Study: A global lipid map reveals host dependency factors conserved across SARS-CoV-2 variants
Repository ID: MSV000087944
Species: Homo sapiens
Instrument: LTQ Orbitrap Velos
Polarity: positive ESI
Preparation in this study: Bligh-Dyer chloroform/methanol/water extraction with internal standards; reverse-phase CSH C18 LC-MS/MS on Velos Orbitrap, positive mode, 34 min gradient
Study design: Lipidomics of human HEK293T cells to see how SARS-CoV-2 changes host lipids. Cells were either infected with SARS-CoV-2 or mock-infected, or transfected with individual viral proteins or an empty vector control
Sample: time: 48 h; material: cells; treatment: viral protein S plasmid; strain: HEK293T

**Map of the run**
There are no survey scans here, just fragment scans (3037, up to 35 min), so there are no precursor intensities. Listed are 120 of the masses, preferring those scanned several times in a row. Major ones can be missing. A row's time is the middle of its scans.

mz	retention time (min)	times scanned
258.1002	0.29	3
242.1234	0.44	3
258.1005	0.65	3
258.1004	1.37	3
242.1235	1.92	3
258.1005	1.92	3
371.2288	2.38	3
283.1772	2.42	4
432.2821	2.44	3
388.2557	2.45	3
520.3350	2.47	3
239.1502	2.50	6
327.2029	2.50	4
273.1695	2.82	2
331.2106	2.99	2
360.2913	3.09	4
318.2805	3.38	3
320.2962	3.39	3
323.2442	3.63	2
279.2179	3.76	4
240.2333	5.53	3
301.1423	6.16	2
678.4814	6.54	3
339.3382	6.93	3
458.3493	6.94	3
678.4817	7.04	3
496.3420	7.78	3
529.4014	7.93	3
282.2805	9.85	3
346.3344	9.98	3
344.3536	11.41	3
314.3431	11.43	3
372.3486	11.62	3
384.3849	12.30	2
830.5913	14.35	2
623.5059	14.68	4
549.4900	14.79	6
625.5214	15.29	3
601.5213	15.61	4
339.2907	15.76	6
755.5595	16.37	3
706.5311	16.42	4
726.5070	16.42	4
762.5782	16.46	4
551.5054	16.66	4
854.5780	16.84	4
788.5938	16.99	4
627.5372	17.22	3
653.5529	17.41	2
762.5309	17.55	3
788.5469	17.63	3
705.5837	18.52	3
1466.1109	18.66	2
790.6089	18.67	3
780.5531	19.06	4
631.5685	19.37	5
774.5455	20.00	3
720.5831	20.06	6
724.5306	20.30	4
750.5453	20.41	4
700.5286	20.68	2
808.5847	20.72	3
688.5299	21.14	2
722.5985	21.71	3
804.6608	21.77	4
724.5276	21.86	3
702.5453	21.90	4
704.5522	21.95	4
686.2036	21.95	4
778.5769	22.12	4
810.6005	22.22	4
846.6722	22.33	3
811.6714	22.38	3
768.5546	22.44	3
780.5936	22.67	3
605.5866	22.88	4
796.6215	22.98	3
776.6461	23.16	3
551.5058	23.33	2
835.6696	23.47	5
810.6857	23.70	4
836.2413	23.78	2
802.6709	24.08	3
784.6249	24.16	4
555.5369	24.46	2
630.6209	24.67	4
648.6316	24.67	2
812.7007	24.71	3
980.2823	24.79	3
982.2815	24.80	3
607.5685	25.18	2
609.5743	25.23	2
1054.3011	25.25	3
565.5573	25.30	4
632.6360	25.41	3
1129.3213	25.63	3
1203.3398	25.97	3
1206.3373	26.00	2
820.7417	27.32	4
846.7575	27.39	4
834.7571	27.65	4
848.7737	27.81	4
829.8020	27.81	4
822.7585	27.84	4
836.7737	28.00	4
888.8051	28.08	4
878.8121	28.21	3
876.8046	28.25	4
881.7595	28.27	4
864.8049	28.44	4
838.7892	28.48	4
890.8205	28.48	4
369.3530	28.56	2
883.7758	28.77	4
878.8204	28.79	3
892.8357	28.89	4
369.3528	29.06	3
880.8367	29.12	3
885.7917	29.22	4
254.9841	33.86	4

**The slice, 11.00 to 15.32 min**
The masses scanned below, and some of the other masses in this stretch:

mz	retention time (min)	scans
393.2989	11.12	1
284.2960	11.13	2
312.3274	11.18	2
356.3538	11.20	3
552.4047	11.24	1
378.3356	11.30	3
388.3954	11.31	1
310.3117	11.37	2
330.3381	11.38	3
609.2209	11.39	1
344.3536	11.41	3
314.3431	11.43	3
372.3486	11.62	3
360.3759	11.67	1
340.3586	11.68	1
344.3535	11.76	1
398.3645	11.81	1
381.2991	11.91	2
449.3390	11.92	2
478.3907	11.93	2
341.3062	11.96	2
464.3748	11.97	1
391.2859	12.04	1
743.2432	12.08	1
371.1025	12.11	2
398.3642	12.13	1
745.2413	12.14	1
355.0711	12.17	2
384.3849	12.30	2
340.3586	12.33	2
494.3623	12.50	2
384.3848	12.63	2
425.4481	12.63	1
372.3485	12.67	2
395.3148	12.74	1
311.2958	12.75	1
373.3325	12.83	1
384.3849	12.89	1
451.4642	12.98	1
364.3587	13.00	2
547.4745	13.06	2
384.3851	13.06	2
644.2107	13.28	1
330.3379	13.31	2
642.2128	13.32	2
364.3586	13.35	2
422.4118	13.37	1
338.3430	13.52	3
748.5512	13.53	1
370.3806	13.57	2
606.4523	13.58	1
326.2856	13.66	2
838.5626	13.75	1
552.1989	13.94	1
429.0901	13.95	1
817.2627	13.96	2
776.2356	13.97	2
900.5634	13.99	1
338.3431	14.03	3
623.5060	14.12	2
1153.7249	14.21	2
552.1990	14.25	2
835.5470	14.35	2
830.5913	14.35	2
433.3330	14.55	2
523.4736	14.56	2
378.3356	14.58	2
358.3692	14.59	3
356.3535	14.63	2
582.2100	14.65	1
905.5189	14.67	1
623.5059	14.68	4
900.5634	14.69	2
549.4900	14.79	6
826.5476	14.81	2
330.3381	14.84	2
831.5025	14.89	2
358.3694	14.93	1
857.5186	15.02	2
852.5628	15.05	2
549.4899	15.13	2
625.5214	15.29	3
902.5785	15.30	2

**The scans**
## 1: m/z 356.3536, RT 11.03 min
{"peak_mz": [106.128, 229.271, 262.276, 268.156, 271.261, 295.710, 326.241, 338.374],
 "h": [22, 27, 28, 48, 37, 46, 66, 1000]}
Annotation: Composition C22H46NO2+; not identified further. Much of the strong signal is not assigned to this ion.

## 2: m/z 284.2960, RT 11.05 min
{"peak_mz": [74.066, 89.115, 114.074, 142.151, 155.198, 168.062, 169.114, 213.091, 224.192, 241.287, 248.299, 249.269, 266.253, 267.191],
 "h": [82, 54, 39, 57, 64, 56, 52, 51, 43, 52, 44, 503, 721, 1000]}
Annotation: Tentative composition C18H38NO+. Much of the strong signal is not assigned to this ion.

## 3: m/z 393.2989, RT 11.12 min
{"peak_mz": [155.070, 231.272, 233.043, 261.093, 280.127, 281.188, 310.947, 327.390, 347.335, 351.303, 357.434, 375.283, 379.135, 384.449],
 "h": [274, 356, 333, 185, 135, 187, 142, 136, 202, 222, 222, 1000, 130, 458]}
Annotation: Tentative composition C22H42NaO4+. This ion alone may not settle the call. Much of the strong signal is not assigned to this ion.

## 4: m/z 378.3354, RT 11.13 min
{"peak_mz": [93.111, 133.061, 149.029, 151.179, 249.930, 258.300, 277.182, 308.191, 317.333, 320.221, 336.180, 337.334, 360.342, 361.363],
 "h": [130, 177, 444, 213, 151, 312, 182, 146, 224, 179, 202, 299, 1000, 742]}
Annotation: Composition C22H45NNaO2+; not identified further. This ion alone may not settle the call. Much of the strong signal is not assigned to this ion.

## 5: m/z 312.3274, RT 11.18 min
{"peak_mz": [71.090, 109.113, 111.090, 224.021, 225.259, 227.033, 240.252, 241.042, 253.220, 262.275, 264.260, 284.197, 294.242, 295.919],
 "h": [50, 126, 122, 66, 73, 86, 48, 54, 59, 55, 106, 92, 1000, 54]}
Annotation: Tentative composition C20H42NO+. A better scan would help confirm this. Much of the strong signal is not assigned to this ion.

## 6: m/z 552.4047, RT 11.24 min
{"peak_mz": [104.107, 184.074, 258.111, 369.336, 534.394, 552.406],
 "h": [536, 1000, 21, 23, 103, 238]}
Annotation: LPC 20:0, C28H58NO7P, [M+H]+; lysophosphatidylcholine by its class-specific fragments. Branching and the place of the chain on the backbone are not determined.
Annotated peaks:
- 104.107 C5H14NO+
- 184.074 C5H15NO4P+
- 534.394 C28H57NO6P+ loss of H2O
- 552.406 C28H59NO7P+ precursor

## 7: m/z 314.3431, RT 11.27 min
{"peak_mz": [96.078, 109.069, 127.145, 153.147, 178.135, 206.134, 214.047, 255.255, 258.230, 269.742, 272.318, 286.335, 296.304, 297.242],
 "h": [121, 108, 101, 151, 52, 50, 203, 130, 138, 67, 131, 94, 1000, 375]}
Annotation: Tentative composition C20H44NO+. A better scan would help confirm this. Much of the strong signal is not assigned to this ion.

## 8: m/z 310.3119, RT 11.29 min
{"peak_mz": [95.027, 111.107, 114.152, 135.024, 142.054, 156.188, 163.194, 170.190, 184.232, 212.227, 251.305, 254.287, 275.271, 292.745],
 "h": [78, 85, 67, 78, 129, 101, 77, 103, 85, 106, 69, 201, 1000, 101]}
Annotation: Tentative composition C20H40NO+. A better scan would help confirm this.

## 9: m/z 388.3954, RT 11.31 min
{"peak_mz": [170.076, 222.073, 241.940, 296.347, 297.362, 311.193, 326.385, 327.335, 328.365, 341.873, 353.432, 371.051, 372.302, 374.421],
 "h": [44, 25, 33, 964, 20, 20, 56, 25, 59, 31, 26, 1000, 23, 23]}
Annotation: Composition C27H50N+; not identified further. A better scan would help confirm this. Much of the strong signal is not assigned to this ion.

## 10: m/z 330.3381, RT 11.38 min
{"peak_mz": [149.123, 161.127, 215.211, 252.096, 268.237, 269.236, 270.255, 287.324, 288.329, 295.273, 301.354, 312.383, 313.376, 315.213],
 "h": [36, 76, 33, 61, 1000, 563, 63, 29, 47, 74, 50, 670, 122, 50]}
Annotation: Tentative composition C20H44NO2+. A better scan would help confirm this. Much of the strong signal is not assigned to this ion.

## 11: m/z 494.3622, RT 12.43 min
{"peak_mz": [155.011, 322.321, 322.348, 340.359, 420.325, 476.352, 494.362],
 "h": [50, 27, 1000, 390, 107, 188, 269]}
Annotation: [M+H]+ of LPE O-20:1, C25H52NO6P.
Annotated peaks:
- 155.011 C3H8O5P+
- 322.348 C22H44N+ loss of C3H9O6P
- 340.359 C22H46NO+ loss of C3H7O5P
- 420.325 C22H47NO4P+ loss of C3H6O2
- 476.352 C25H51NO5P+ loss of H2O
- 494.362 C25H53NO6P+ precursor

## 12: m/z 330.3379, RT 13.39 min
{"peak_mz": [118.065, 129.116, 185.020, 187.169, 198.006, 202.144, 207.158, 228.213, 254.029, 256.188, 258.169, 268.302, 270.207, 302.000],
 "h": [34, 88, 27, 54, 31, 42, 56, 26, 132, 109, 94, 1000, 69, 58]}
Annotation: Composition C20H44NO2+; not identified further.
Annotated peaks:
- 187.169 C11H23O2+ loss of C9H21N
- 268.302 C18H38N+ loss of C2H6O2

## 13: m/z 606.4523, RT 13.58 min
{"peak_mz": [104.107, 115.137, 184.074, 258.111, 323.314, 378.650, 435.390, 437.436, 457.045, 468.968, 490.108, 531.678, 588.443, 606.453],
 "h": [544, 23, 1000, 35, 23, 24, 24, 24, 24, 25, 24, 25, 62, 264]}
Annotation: Fragments are those of a lysophosphatidylcholine. Mass fits LPC 24:1, C32H64NO7P, as [M+H]+. The chain is known only by its carbons and double bonds.
Annotated peaks:
- 104.107 C5H14NO+
- 184.074 C5H15NO4P+
- 606.453 C32H65NO7P+ precursor

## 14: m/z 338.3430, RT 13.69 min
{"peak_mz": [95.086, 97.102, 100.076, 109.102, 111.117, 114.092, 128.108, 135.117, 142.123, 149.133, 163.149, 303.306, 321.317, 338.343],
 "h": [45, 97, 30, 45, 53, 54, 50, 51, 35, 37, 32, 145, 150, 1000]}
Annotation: C22H43NO, seen as [M+H]+: FA 22:1 amide.
Annotated peaks:
- 97.102 C7H13+
- 109.102 C8H13+
- 111.117 C8H15+
- 114.092 C6H12NO+
- 128.108 C7H14NO+
- 135.117 C10H15+
- 142.123 C8H16NO+ loss of C14H28
- 149.133 C11H17+
- 163.149 C12H19+
- 303.306 C22H39+ loss of H2O + NH3
- 321.317 C22H41O+ loss of NH3
- 338.343 C22H44NO+ precursor

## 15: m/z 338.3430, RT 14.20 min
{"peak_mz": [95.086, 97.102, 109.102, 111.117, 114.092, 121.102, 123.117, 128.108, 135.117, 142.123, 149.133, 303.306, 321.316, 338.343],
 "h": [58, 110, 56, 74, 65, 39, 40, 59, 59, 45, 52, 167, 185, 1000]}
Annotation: FA 22:1 amide, C22H43NO, [M+H]+ (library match). The chain is known only by its carbons and double bonds.
Annotated peaks:
- 97.102 C7H13+
- 109.102 C8H13+
- 111.117 C8H15+
- 114.092 C6H12NO+
- 121.102 C9H13+
- 123.117 C9H15+
- 128.108 C7H14NO+
- 135.117 C10H15+
- 142.123 C8H16NO+ loss of C14H28
- 149.133 C11H17+
- 303.306 C22H39+ loss of H2O + NH3
- 321.316 C22H41O+ loss of NH3
- 338.343 C22H44NO+ precursor

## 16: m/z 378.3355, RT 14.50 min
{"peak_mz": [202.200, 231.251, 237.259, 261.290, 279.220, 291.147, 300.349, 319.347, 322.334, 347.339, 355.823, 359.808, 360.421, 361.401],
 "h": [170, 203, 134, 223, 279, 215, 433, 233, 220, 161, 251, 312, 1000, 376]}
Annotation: Composition C22H45NNaO2+; not identified further. This ion alone may not settle the call. Much of the strong signal is not assigned to this ion.

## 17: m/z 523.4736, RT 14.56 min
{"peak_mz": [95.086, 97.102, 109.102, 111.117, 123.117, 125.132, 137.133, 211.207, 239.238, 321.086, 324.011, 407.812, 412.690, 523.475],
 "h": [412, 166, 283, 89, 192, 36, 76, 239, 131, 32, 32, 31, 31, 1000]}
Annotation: Tentative composition C33H63O4+.
Annotated peaks:
- 95.086 C7H11+
- 97.102 C7H13+
- 109.102 C8H13+
- 111.117 C8H15+
- 123.117 C9H15+
- 125.132 C9H17+
- 137.133 C10H17+
- 211.207 C14H27O+
- 239.238 C16H31O+
- 523.475 C33H63O4+ precursor

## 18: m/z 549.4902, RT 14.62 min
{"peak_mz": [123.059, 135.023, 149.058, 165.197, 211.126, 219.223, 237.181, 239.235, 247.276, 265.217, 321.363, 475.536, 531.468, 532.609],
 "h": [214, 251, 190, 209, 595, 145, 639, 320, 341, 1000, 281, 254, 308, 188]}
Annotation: Tentative composition C35H65O4+. Much of the strong signal is not assigned to this ion.

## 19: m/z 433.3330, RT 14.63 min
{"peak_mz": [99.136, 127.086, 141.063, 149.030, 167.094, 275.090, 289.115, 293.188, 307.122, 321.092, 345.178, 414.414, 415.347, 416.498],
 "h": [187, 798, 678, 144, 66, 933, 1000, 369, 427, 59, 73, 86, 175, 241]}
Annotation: Tentative composition C27H45O4+. A better scan would help confirm this. Much of the strong signal is not assigned to this ion.

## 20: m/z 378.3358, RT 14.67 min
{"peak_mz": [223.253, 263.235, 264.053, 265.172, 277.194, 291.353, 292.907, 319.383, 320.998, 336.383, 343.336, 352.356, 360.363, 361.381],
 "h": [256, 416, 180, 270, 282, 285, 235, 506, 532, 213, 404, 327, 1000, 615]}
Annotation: Tentative composition C22H45NNaO2+. This ion alone may not settle the call. Much of the strong signal is not assigned to this ion.

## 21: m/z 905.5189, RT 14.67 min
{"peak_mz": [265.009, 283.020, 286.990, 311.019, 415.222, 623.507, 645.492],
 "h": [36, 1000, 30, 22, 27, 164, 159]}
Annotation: [M+Na]+ of PI 38:6, C47H79O13P.
Annotated peaks:
- 283.020 C6H13NaO9P+
- 623.507 C41H67O4+
- 645.492 C43H65O4+

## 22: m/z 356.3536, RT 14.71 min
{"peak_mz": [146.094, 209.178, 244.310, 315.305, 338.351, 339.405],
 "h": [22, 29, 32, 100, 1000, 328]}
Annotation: Composition C22H46NO2+; not identified further. Much of the strong signal is not assigned to this ion.

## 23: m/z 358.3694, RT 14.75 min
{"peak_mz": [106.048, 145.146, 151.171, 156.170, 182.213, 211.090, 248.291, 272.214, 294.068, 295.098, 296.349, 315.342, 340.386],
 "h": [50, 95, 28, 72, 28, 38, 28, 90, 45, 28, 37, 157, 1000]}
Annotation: Tentative composition C22H48NO2+. Much of the strong signal is not assigned to this ion.

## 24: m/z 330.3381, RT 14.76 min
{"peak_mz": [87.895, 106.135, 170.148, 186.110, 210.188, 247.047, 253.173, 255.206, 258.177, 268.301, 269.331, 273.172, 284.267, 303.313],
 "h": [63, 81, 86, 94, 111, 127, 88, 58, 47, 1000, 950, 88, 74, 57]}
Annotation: Composition C20H44NO2+; not identified further.

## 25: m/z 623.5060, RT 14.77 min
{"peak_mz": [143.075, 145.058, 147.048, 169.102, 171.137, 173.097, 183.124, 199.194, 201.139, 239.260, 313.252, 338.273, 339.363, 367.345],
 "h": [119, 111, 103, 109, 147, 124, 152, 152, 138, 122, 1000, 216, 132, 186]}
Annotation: Composition C41H67O4+; not identified further. A better scan would help confirm this.

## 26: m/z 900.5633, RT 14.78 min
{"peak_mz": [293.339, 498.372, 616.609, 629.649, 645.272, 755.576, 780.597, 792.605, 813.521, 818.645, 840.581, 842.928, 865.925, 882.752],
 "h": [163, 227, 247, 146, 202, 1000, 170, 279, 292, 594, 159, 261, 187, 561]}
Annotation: Comes out with scan 21, and together they fit one molecule, C47H79O13P, as [M+Na]+ there and [M+NH4]+ here. So this ion is probably C47H83NO13P+.

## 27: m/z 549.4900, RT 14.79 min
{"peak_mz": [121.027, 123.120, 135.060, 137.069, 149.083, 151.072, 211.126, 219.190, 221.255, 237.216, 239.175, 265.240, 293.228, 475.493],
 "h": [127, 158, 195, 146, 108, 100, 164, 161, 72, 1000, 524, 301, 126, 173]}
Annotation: Composition C35H65O4+; not identified further. A better scan would help confirm this. Much of the strong signal is not assigned to this ion.

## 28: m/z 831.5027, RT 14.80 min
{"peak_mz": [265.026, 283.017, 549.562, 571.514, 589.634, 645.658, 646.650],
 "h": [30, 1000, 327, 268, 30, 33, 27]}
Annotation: C41H77NaO13P+; most likely C41H77O13P as [M+Na]+. No structure assigned. A better scan would help confirm this.
Annotated peaks:
- 549.562 C37H73O2+

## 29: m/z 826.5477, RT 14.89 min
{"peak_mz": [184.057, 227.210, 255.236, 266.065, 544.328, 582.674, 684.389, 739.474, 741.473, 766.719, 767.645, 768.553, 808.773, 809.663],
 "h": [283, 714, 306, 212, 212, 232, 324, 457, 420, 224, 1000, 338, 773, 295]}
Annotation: Tentative composition C41H81NO13P+. This ion alone may not settle the call.

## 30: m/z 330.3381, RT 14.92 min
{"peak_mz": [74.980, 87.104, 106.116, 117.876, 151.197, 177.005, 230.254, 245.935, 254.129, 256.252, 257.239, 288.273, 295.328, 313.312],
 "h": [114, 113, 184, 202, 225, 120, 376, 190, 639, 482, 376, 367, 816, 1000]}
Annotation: Composition C20H44NO2+; not identified further. Much of the strong signal is not assigned to this ion.

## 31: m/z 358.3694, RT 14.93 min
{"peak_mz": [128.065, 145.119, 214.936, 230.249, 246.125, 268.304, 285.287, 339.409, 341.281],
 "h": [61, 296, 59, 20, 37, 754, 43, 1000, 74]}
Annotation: Tentative composition C22H48NO2+. Much of the strong signal is not assigned to this ion.

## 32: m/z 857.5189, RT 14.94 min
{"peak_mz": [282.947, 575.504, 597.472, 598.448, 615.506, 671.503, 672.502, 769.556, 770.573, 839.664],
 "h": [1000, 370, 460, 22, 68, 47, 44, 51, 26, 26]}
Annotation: Probably PI 34:2, C43H79O13P, as [M+Na]+. A better scan would help confirm this.
Annotated peaks:
- 282.947 C4H5NaO11P+
- 575.504 C35H68NaO4+
- 597.472 C33H66NaO7+

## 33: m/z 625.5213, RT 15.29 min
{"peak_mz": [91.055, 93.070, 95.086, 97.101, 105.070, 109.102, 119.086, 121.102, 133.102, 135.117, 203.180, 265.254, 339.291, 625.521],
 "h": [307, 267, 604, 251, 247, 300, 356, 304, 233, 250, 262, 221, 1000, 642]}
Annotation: C41H69O4+; most likely C41H70O5 as [M+H-H2O]+. No structure assigned.
Annotated peaks:
- 91.055 C7H7+
- 93.070 C7H9+
- 95.086 C7H11+
- 97.101 C7H13+
- 105.070 C8H9+
- 109.102 C8H13+
- 119.086 C9H11+
- 121.102 C9H13+
- 133.102 C10H13+
- 135.117 C10H15+
- 203.180 C15H23+
- 265.254 C18H33O+
- 339.291 C21H39O3+
- 625.521 C41H69O4+ precursor

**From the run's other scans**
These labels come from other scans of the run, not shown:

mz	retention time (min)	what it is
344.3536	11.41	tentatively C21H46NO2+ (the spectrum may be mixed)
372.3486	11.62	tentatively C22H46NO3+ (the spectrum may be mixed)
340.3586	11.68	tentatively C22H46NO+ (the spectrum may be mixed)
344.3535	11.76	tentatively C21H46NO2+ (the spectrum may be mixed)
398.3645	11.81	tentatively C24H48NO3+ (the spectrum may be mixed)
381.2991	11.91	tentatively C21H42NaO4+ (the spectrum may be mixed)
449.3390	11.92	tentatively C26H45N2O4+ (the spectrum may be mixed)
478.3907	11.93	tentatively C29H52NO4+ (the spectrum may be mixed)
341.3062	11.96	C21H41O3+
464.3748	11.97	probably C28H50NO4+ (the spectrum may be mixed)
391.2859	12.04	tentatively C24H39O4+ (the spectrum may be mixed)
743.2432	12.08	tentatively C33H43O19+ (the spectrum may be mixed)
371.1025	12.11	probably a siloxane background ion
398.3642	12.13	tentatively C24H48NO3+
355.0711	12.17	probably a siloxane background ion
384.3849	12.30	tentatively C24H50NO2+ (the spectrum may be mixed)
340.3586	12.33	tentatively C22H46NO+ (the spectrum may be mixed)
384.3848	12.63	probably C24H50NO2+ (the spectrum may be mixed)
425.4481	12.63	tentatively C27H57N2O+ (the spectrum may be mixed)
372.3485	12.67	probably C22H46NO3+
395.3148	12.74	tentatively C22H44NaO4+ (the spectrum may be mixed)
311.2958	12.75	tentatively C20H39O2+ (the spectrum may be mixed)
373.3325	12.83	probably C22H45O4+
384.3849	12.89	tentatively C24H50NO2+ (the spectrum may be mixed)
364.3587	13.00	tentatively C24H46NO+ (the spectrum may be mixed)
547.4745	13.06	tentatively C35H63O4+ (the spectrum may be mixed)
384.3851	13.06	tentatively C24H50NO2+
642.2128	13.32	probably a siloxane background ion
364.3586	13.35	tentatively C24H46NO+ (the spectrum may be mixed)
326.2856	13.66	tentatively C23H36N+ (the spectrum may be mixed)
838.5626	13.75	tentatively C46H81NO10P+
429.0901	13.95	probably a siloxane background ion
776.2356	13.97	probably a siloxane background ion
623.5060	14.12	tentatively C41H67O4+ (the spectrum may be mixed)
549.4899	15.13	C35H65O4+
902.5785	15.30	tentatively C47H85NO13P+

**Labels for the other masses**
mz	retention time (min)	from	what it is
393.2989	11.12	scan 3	tentatively C22H42NaO4+ (the spectrum may be mixed)
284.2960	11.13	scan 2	tentatively C18H38NO+ (the spectrum may be mixed)
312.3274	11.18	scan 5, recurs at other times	tentatively C20H42NO+ (the spectrum may be mixed) (perhaps background, or a peak's tail)
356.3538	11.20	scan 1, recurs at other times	probably C22H46NO2+ (the spectrum may be mixed) (perhaps background, or a peak's tail)
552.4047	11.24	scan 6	LPC 20:0, C28H58NO7P [M+H]+
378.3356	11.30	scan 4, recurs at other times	probably C22H45NNaO2+ (the spectrum may be mixed) (perhaps background, or a peak's tail)
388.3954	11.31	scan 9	probably C27H50N+ (the spectrum may be mixed)
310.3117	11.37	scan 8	tentatively C20H40NO+
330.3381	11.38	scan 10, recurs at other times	tentatively C20H44NO2+ (the spectrum may be mixed) (perhaps background, or a peak's tail)
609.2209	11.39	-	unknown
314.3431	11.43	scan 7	tentatively C20H44NO+ (the spectrum may be mixed)
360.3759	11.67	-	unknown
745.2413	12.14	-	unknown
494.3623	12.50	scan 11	LPE O-20:1, C25H52NO6P [M+H]+
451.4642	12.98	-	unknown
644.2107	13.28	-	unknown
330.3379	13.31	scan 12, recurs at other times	C20H44NO2+ (perhaps background, or a peak's tail)
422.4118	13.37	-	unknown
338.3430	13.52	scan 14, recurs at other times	putatively FA 22:1 amide, C22H43NO [M+H]+, usually a lab contaminant (perhaps background, or a peak's tail)
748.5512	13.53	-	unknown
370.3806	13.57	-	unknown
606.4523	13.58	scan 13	LPC 24:1, C32H64NO7P [M+H]+
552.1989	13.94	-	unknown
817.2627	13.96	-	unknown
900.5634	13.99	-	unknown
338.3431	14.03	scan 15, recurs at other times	putatively FA 22:1 amide, C22H43NO [M+H]+, usually a lab contaminant (perhaps background, or a peak's tail)
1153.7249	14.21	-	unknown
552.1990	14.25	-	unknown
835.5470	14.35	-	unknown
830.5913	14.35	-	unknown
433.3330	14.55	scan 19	tentatively C27H45O4+ (the spectrum may be mixed)
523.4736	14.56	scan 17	tentatively C33H63O4+
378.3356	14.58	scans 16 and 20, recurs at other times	probably C22H45NNaO2+ (the spectrum may be mixed) (perhaps background, or a peak's tail)
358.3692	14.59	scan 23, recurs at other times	tentatively C22H48NO2+ (the spectrum may be mixed) (perhaps background, or a peak's tail)
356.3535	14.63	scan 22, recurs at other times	probably C22H46NO2+ (the spectrum may be mixed) (perhaps background, or a peak's tail)
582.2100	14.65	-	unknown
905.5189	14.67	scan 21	PI 38:6, C47H79O13P [M+Na]+
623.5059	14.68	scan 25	probably C41H67O4+
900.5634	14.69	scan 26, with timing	probably [M+NH4]+ of the molecule that gives 905.5189 (PI 38:6)
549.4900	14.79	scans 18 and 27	tentatively C35H65O4+ (the spectrum may be mixed)
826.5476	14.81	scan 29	tentatively C41H81NO13P+
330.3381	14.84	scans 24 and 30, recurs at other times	probably C20H44NO2+ (perhaps background, or a peak's tail)
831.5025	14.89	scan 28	probably C41H77O13P [M+Na]+
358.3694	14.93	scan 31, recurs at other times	tentatively C22H48NO2+ (the spectrum may be mixed) (perhaps background, or a peak's tail)
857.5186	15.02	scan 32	likely PI 34:2, C43H79O13P [M+Na]+
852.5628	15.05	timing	probably [M+NH4]+ of the molecule that gives 857.5186 (likely PI 34:2)
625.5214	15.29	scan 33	probably C41H70O5 [M+H-H2O]+

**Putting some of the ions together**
- At 14.67 min, 2 masses probably come from one molecule, PI 38:6 (C47H79O13P): 905.5189 [M+Na]+ and 900.5634 [M+NH4]+.
- At 15.02 min, 2 masses probably come from one molecule, likely PI 34:2 (C43H79O13P): 857.5186 [M+Na]+ and 852.5628 [M+NH4]+.